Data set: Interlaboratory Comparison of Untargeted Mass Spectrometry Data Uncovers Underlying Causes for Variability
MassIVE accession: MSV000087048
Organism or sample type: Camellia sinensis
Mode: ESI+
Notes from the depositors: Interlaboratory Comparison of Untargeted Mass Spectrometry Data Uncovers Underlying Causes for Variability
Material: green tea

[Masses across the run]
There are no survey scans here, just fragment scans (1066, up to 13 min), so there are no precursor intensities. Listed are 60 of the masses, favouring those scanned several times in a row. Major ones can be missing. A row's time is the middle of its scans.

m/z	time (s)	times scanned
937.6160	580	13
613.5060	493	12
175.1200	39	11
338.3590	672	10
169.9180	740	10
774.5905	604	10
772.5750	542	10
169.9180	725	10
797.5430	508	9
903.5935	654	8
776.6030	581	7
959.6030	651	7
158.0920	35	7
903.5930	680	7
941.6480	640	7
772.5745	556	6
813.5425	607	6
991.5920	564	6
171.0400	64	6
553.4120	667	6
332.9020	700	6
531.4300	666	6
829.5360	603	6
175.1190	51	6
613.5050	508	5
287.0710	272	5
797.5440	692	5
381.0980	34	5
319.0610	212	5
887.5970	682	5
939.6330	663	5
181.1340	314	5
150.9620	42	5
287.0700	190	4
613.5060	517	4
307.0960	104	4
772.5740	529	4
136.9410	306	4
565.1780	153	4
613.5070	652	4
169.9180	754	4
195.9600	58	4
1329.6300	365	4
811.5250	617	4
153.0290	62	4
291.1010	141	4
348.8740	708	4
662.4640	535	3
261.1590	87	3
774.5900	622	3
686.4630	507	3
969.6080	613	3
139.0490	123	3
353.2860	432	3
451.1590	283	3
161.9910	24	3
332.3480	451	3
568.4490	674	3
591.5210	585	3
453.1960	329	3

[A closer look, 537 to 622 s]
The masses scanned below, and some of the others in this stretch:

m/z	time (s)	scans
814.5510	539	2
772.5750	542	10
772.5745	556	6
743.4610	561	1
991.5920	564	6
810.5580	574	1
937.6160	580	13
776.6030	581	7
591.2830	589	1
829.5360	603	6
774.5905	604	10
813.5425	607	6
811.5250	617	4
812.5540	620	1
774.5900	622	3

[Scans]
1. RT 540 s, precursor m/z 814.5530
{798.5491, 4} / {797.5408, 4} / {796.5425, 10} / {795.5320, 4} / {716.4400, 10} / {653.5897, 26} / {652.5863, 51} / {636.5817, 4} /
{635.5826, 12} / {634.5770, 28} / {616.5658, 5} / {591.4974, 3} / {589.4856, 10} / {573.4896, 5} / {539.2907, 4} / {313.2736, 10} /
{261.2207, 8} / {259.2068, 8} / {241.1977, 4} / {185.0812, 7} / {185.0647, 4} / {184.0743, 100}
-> A weak lead: PC 36:4;O2, C44H80NO10P, [M+H]+. This scan alone may not settle the call.
Annotated peaks: 796.5425 C44H79NO9P+ loss of H2O | 652.5863 C40H78NO5+ | 634.5770 C40H76NO4+ | 616.5658 C40H74NO3+ | 573.4896 C37H65O4+ | 313.2736 C19H37O3+ | 261.2207 C18H29O+ | 259.2068 C18H27O+ | 185.0812 C9H13O4+ | 185.0647 C5H13O7+

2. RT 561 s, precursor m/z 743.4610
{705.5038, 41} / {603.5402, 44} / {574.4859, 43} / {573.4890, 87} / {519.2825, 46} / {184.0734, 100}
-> A weak lead: PS 32:5, C38H64NO10P, [M+NH4]+.
Annotated peaks: 574.4859 C36H64NO4+ | 519.2825 C24H44N2O8P+ | 184.0734 C5H15NO4P+

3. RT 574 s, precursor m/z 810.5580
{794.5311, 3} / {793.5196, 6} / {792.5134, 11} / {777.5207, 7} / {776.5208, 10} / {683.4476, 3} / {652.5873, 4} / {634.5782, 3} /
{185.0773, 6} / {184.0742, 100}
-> Ion formula probably C45H81NO9P+.
Annotated peaks: 776.5208 C44H75NO8P+

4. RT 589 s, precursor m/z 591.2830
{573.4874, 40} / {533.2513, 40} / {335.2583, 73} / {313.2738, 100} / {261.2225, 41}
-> Reads as siloxane background ion. This scan alone may not settle the call.

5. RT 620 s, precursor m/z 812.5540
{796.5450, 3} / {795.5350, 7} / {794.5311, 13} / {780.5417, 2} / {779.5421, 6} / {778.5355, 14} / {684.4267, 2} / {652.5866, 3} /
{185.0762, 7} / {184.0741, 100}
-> A weak lead: PC 36:5;O2, C44H78NO10P, [M+H]+.
Annotated peaks: 794.5311 C44H77NO9P+ loss of H2O

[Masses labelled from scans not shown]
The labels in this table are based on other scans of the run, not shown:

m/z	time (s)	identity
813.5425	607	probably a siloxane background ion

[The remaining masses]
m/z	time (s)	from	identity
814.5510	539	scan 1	tentatively PC 36:4;O2, C44H80NO10P [M+H]+
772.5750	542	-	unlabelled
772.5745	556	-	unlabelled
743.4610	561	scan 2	tentatively PS 32:5, C38H64NO10P [M+NH4]+
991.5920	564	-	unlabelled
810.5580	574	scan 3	tentatively C45H81NO9P+
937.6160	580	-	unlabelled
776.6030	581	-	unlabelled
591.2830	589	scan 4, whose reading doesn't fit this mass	unlabelled
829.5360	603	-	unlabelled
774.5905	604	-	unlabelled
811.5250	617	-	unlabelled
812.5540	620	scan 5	tentatively PC 36:5;O2, C44H78NO10P [M+H]+
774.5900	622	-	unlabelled